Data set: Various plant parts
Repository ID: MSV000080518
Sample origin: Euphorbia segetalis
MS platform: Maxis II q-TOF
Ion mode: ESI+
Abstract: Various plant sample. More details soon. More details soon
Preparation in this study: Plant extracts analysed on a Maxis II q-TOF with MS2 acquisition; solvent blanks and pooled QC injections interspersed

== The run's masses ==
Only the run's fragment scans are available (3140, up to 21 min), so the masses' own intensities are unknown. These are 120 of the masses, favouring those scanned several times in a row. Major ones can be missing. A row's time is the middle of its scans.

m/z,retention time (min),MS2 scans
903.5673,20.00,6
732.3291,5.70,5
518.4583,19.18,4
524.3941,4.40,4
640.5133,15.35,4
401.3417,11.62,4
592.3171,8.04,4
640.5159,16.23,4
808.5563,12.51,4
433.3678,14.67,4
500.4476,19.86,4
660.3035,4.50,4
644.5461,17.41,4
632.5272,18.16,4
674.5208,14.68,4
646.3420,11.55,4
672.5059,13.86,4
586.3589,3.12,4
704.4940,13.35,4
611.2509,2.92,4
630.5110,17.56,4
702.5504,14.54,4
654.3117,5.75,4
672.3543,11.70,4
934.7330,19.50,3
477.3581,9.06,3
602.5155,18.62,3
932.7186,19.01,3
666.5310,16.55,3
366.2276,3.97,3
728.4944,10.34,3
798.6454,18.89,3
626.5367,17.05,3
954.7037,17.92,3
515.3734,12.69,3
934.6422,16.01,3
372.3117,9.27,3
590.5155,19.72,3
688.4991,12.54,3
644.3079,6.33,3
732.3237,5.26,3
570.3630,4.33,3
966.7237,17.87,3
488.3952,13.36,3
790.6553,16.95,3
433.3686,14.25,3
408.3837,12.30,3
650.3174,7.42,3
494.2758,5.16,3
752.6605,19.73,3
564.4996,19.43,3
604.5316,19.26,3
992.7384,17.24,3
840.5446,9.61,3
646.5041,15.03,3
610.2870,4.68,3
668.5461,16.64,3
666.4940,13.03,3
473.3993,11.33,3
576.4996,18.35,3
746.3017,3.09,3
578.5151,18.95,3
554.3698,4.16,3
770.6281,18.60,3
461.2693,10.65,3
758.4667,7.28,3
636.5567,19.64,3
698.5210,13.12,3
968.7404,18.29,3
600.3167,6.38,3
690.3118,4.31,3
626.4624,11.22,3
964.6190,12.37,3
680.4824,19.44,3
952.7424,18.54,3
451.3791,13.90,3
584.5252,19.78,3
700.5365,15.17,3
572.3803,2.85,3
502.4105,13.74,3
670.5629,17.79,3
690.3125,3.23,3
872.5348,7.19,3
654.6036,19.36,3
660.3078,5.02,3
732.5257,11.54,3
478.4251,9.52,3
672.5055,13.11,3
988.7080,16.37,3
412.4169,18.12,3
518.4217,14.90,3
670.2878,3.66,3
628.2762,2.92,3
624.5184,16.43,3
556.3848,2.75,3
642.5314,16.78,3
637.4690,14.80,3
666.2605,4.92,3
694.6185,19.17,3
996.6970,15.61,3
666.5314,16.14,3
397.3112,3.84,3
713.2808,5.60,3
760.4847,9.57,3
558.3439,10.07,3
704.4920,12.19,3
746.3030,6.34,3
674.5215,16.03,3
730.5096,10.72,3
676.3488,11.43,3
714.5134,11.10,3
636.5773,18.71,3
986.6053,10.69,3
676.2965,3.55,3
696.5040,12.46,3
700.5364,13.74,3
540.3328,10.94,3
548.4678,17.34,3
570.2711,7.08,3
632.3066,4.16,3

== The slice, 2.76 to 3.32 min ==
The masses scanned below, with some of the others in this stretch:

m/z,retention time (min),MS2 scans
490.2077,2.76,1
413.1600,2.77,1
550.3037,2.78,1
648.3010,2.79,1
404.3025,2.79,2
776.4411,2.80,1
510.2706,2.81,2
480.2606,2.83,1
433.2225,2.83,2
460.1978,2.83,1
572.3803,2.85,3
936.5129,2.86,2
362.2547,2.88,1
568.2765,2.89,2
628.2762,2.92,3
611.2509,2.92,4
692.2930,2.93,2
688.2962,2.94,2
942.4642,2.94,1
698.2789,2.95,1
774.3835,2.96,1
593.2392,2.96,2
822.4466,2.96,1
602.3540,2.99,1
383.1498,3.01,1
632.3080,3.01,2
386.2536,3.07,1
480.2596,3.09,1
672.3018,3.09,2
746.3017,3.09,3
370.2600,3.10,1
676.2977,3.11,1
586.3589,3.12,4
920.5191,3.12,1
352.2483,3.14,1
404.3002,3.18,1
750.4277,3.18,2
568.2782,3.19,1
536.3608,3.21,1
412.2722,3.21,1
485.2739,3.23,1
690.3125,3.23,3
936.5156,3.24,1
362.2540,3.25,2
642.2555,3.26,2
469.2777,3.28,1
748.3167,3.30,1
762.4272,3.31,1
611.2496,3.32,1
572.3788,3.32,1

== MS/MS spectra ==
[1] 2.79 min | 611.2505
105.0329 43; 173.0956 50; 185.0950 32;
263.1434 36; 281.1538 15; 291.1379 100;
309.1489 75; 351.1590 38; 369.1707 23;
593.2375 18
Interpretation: Likely formula C33H38O11 ([M+H]+, ion C33H39O11+).
Peaks:
593.2375 C33H37O10+ (H2O lost)
351.1590 C22H23O4+
309.1489 C20H21O3+
291.1379 C20H19O2+
281.1538 C19H21O2+
263.1434 C19H19O+
185.0950 C13H13O+
173.0956 C12H13O+
105.0329 C7H5O+

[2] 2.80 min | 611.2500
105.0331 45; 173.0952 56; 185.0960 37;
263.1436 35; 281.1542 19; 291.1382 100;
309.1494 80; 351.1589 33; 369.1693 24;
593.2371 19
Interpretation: Likely formula C33H38O11 ([M+H]+, ion C33H39O11+).
Peaks:
593.2371 C33H37O10+ (H2O lost)
369.1693 C22H25O5+
351.1589 C22H23O4+
291.1382 C20H19O2+
281.1542 C19H21O2+
263.1436 C19H19O+
185.0960 C13H13O+
173.0952 C12H13O+
105.0331 C7H5O+

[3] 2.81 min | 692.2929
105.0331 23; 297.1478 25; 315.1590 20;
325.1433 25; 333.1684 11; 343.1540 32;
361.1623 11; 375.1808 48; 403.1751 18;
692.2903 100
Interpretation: Likely formula C34H42O14 ([M+NH4]+, ion C34H46NO14+). Likely class: Prenol lipids.
Peaks:
692.2903 precursor
403.1751 C22H27O7+
375.1808 C21H27O6+
361.1623 C20H25O6+
343.1540 C20H23O5+
333.1684 C19H25O5+
325.1433 C20H21O4+
315.1590 C19H23O4+
297.1478 C19H21O3+
105.0331 C7H5O+

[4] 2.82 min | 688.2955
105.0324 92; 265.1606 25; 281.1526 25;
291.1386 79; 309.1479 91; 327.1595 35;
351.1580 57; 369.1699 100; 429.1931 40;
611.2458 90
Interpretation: The ion is C35H46NO13+.
Peaks:
611.2458 C33H39O11+ (C2H7NO2 lost)
429.1931 C27H27NO4+•
369.1699 C22H25O5+
351.1580 C22H23O4+
327.1595 C20H23O4+
309.1479 C20H21O3+
291.1386 C20H19O2+
281.1526 C19H21O2+
105.0324 C7H5O+

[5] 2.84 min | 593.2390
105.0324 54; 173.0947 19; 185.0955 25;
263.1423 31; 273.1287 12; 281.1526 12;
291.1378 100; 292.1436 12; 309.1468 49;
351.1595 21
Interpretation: Comes out with scan 1, and together they fit one molecule, C33H38O11, as [M+H]+ there and [M+H-H2O]+ here. That would make the ion C33H37O10+.
Peaks:
351.1595 C22H23O4+
309.1468 C20H21O3+
291.1378 C20H19O2+
281.1526 C19H21O2+
263.1423 C19H19O+
185.0955 C13H13O+
173.0947 C12H13O+
105.0324 C7H5O+

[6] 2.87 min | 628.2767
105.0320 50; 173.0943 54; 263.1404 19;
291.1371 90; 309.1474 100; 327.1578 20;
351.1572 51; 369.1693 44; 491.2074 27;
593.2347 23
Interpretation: Elutes with scan 1, and together they fit one molecule, C33H38O11, as [M+H]+ there and [M+NH4]+ here. So this ion is probably C33H42NO11+.
Peaks:
593.2347 C33H37O10+ (H2O + NH3 lost)
369.1693 C22H25O5+
351.1572 C22H23O4+
327.1578 C20H23O4+
309.1474 C20H21O3+
291.1371 C20H19O2+

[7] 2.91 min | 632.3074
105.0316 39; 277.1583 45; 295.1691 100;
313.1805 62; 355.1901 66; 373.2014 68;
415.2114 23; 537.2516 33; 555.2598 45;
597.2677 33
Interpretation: Likely formula C33H42O11 ([M+NH4]+, ion C33H46NO11+).
Peaks:
597.2677 C33H41O10+ (H2O + NH3 lost)
555.2598 C31H39O9+ (C2H7NO2 lost)
415.2114 C24H31O6+
373.2014 C22H29O5+
355.1901 C22H27O4+
313.1805 C20H25O3+
295.1691 C20H23O2+
277.1583 C20H21O+

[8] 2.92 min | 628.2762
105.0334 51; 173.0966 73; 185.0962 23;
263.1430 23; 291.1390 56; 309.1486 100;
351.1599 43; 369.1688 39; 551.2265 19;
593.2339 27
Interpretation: Appears at about the same time as scan 1, and the two masses fit one molecule, C33H38O11, as [M+H]+ there and [M+NH4]+ here. That would make the ion C33H42NO11+.
Peaks:
593.2339 C33H37O10+ (H2O + NH3 lost)
551.2265 C31H35O9+ (C2H7NO2 lost)
369.1688 C22H25O5+
351.1599 C22H23O4+
309.1486 C20H21O3+
263.1430 C19H19O+
185.0962 C13H13O+
173.0966 C12H13O+
105.0334 C7H5O+

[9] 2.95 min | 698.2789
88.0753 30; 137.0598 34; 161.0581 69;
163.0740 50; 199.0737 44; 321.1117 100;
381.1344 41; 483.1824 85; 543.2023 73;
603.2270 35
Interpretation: The ion is C34H45NNaO13+. Another ion of the same compound would help confirm this.
Peaks:
483.1824 C21H32NaO11+
381.1344 C13H26NaO11+
321.1117 C20H17O4+
137.0598 C8H9O2+
88.0753 C4H10NO+

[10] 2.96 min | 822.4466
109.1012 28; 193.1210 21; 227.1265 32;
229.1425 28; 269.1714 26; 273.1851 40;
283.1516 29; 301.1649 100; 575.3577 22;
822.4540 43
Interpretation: Low-mass fragments fit 109.1012 C8H13+.

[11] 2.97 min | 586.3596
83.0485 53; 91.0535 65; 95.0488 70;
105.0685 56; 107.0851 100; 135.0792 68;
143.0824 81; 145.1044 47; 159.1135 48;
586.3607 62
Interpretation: Low-mass fragments fit 107.0851 C8H11+, 95.0488 C6H7O+, 91.0535 C7H7+.

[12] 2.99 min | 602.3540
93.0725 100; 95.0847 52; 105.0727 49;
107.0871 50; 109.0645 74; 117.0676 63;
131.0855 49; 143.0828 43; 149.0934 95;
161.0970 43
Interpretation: Low-mass fragments fit 131.0855 C10H11+, 109.0645 C7H9O+, 95.0847 C7H11+.

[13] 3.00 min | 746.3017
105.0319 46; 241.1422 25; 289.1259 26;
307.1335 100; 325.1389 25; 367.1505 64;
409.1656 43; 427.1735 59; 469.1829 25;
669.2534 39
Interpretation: The ion is C37H48NO15+.
Peaks:
669.2534 C35H41O13+ (C2H7NO2 lost)
469.1829 C26H29O8+
427.1735 C24H27O7+
409.1656 C27H23NO3+•
307.1335 C20H19O3+
241.1422 C13H21O4+

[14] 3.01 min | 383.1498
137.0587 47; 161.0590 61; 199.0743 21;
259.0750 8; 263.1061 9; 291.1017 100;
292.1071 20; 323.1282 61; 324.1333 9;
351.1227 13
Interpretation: The ion is C22H23O6+.
Peaks:
351.1227 C21H19O5+ (CH4O lost)
323.1282 C20H19O4+ (C2H4O2 lost)
291.1017 C19H15O3+ (C3H8O3 lost)
263.1061 C18H15O2+ (C4H8O4 lost)
199.0743 C13H11O2+ (C9H12O4 lost)
161.0590 C10H9O2+
137.0587 C8H9O2+

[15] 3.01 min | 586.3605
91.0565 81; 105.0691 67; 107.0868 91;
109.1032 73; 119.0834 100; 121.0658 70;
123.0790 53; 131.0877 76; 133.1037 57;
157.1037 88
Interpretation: The ion is C30H52NO10+. A better scan would help confirm this. Much of the strong signal is not assigned to this ion.

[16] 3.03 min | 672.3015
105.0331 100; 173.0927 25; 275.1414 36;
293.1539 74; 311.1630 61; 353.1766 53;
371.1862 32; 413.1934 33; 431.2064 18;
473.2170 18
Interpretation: The ion is C35H46NO12+.
Peaks:
473.2170 C26H33O8+ (C9H13NO4 lost)
431.2064 C24H31O7+
413.1934 C24H29O6+
371.1862 C22H27O5+
353.1766 C25H23NO+•
311.1630 C20H23O3+
293.1539 C20H21O2+
275.1414 C20H19O+
105.0331 C7H5O+

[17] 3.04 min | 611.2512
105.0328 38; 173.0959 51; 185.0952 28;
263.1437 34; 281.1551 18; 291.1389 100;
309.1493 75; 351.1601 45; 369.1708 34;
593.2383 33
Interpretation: Ranked ion formulas (unconfirmed): C28H44NaO11S+, score 0.56. If right, neutral C28H44O11S, [M+Na]+. If C28H44NaO11S+: fragment formulas: 593.2383 C28H42NaO10S+, 291.1389 C15H24NaO2S+, 263.1437 C14H24NaOS+, 185.0952 C13H13O+, 173.0959 C12H13O+, 105.0328 C7H5O+. Neutral losses: H2O to 593.2383.

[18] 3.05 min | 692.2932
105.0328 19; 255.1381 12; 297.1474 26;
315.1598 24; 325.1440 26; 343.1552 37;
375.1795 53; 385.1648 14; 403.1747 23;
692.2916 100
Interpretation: The ion is C34H46NO14+.
Peaks:
692.2916 precursor
403.1747 C22H27O7+
385.1648 C22H25O6+
375.1795 C21H27O6+
343.1552 C23H21NO2+•
325.1440 C20H21O4+
315.1598 C19H23O4+
297.1474 C19H21O3+
255.1381 C17H19O2+
105.0328 C7H5O+

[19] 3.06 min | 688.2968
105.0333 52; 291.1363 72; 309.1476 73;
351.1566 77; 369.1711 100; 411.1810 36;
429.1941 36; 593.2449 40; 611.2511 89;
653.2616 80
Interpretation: The ion is C35H46NO13+.
Peaks:
593.2449 C29H39NO12+•
429.1941 C17H33O12+
411.1810 C24H27O6+
369.1711 C25H23NO2+•
351.1566 C22H23O4+
309.1476 C20H21O3+
291.1363 C20H19O2+
105.0333 C7H5O+

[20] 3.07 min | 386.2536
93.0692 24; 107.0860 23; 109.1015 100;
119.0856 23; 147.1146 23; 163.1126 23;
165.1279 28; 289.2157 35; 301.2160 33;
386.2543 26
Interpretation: The ion is C20H36NO6+.

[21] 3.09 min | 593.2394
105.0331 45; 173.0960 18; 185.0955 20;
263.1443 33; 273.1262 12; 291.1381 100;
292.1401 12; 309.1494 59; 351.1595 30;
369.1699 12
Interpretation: This mass peaks at the same time as that of scan 1, and the two masses fit one molecule, C33H38O11, as [M+H]+ there and [M+H-H2O]+ here. The ion is then C33H37O10+.
Peaks:
369.1699 C22H25O5+
351.1595 C22H23O4+
291.1381 C20H19O2+
273.1262 C20H17O+
185.0955 C13H13O+
173.0960 C12H13O+
105.0331 C7H5O+

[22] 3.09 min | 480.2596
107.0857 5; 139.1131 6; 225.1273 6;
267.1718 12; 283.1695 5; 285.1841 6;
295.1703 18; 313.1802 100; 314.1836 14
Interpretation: Likely formula C25H34O8 ([M+NH4]+, ion C25H38NO8+).
Peaks:
313.1802 C20H25O3+ (C5H13NO5 lost)
285.1841 C19H25O2+ (C6H13NO6 lost)
283.1695 C19H23O2+ (C6H15NO6 lost)
225.1273 C16H17O+
107.0857 C8H11+

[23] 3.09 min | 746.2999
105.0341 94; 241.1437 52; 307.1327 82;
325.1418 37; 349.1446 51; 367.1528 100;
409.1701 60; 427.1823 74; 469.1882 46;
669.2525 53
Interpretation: Tentative composition C37H48NO15+. A better scan would help confirm this.
Peaks:
669.2525 C35H41O13+ (C2H7NO2 lost)
469.1882 C19H33O13+
427.1823 C20H29NO9+•
409.1701 C17H29O11+
367.1528 C22H23O5+
349.1446 C25H19NO+•
325.1418 C20H21O4+
307.1327 C20H19O3+
241.1437 C13H21O4+
105.0341 C7H5O+

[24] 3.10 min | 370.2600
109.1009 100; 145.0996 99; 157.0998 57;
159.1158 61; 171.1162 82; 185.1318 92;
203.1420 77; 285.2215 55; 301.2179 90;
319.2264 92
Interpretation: Likely formula C20H32O5 ([M+NH4]+, ion C20H36NO5+).

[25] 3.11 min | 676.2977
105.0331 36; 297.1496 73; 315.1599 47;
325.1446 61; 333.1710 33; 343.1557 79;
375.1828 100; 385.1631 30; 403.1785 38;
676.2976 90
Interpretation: The ion is C34H46NO13+.
Peaks:
676.2976 precursor
403.1785 C15H31O12+
385.1631 C22H25O6+
375.1828 C24H25NO3+•
343.1557 C23H21NO2+•
333.1710 C22H23NO2+•
325.1446 C23H19NO+•
315.1599 C19H23O4+
297.1496 C22H19N+•
105.0331 C7H5O+

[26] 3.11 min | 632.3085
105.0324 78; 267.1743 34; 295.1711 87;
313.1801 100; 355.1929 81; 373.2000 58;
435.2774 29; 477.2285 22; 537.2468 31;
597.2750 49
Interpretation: The ion is C33H46NO11+. A better scan would help confirm this.
Peaks:
537.2468 C31H37O8+
435.2774 C28H37NO3+•
373.2000 C22H29O5+
313.1801 C20H25O3+
267.1743 C19H23O+
105.0324 C7H5O+

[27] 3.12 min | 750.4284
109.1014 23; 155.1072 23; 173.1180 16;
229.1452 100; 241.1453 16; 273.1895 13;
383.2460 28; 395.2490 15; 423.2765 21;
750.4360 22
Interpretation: Low-mass fragments fit 109.1014 C8H13+.

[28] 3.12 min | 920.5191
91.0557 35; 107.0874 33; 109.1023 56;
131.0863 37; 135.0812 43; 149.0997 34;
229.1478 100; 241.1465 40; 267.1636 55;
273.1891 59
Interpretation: Unassigned.

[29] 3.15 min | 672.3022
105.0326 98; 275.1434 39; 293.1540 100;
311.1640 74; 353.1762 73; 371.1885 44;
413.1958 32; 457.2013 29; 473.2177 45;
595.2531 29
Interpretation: The ion is C35H46NO12+.
Peaks:
595.2531 C33H39O10+ (C2H7NO2 lost)
473.2177 C26H33O8+ (C9H13NO4 lost)
413.1958 C24H29O6+
371.1885 C15H31O10+
353.1762 C25H23NO+•
311.1640 C20H23O3+
293.1540 C20H21O2+
275.1434 C20H19O+
105.0326 C7H5O+

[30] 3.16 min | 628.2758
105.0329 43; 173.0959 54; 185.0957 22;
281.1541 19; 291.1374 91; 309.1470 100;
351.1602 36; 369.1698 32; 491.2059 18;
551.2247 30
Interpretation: This mass peaks at the same time as that of scan 1, and together they fit one molecule, C33H38O11, as [M+H]+ there and [M+NH4]+ here. So this ion is probably C33H42NO11+.
Peaks:
551.2247 C31H35O9+ (C2H7NO2 lost)
491.2059 C29H31O7+ (C4H11NO4 lost)
369.1698 C22H25O5+
309.1470 C20H21O3+
291.1374 C20H19O2+
281.1541 C19H21O2+
185.0957 C13H13O+
173.0959 C12H13O+
105.0329 C7H5O+

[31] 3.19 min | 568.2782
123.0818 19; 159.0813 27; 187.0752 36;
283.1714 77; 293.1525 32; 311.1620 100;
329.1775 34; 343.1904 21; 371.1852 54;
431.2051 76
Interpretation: Tentative composition C28H42NO11+.
Peaks:
431.2051 C24H31O7+ (C4H11NO4 lost)
371.1852 C22H27O5+ (C6H15NO6 lost)
343.1904 C21H27O4+
311.1620 C20H23O3+
293.1525 C20H21O2+
187.0752 C12H11O2+

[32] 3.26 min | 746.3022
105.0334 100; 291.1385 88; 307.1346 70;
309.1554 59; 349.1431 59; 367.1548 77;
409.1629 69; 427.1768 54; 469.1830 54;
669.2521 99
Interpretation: The ion is C37H48NO15+.
Peaks:
669.2521 C35H41O13+ (C2H7NO2 lost)
469.1830 C26H29O8+
427.1768 C27H25NO4+•
409.1629 C24H25O6+
367.1548 C22H23O5+
349.1431 C22H21O4+
309.1554 C16H23NO5+•
307.1346 C23H17N+•
291.1385 C20H19O2+
105.0334 C7H5O+

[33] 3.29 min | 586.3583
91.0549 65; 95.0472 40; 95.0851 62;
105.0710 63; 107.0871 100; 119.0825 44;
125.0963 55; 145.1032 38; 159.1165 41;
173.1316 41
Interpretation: Tentative composition C30H52NO10+. Another ion of the same compound would help confirm this.

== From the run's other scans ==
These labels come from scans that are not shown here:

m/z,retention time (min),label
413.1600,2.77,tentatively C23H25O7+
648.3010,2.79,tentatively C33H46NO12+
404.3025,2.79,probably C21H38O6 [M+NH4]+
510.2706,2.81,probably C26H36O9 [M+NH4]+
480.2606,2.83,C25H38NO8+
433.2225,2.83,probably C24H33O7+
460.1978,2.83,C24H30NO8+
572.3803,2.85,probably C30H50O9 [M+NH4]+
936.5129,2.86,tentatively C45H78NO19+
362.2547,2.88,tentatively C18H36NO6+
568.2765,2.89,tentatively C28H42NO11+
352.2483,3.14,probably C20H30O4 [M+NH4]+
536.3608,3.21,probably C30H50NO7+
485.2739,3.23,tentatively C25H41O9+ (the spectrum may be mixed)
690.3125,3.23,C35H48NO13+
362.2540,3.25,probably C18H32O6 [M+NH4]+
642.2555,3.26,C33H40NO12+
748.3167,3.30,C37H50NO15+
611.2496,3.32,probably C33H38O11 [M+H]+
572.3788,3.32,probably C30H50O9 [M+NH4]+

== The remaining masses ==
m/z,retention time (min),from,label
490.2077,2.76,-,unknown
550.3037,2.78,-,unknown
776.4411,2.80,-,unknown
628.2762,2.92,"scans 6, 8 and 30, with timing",probably [M+NH4]+ of the molecule that gives 611.2509 (C33H38O11)
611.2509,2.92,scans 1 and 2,probably C33H38O11 [M+H]+
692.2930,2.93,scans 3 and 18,probably C34H42O14 [M+NH4]+
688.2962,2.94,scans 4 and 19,C35H46NO13+
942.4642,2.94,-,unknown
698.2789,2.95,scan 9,probably C34H45NNaO13+
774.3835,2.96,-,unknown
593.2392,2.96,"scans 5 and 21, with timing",probably [M+H-H2O]+ of the molecule that gives 611.2509 (C33H38O11)
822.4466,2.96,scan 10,unknown
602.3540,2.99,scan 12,unknown
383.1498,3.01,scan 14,C22H23O6+
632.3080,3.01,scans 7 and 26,probably C33H42O11 [M+NH4]+
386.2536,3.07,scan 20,probably C20H36NO6+
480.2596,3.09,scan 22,probably C25H34O8 [M+NH4]+
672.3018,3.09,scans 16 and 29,C35H46NO12+
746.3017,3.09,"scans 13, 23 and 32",C37H48NO15+
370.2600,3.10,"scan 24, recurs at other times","probably C20H32O5 [M+NH4]+ (perhaps background, or a peak's tail)"
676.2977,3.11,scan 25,C34H46NO13+
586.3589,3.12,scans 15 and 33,probably C30H52NO10+ (the spectrum may be mixed)
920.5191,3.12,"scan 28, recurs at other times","unknown (perhaps background, or a peak's tail)"
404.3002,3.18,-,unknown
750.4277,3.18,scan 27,unknown
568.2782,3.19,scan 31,tentatively C28H42NO11+
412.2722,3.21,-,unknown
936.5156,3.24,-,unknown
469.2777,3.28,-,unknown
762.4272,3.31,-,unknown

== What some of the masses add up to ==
- At 2.92 min, 3 masses probably come from one molecule, C33H38O11: 611.2509 [M+H]+, 628.2762 [M+NH4]+ and 593.2392 [M+H-H2O]+.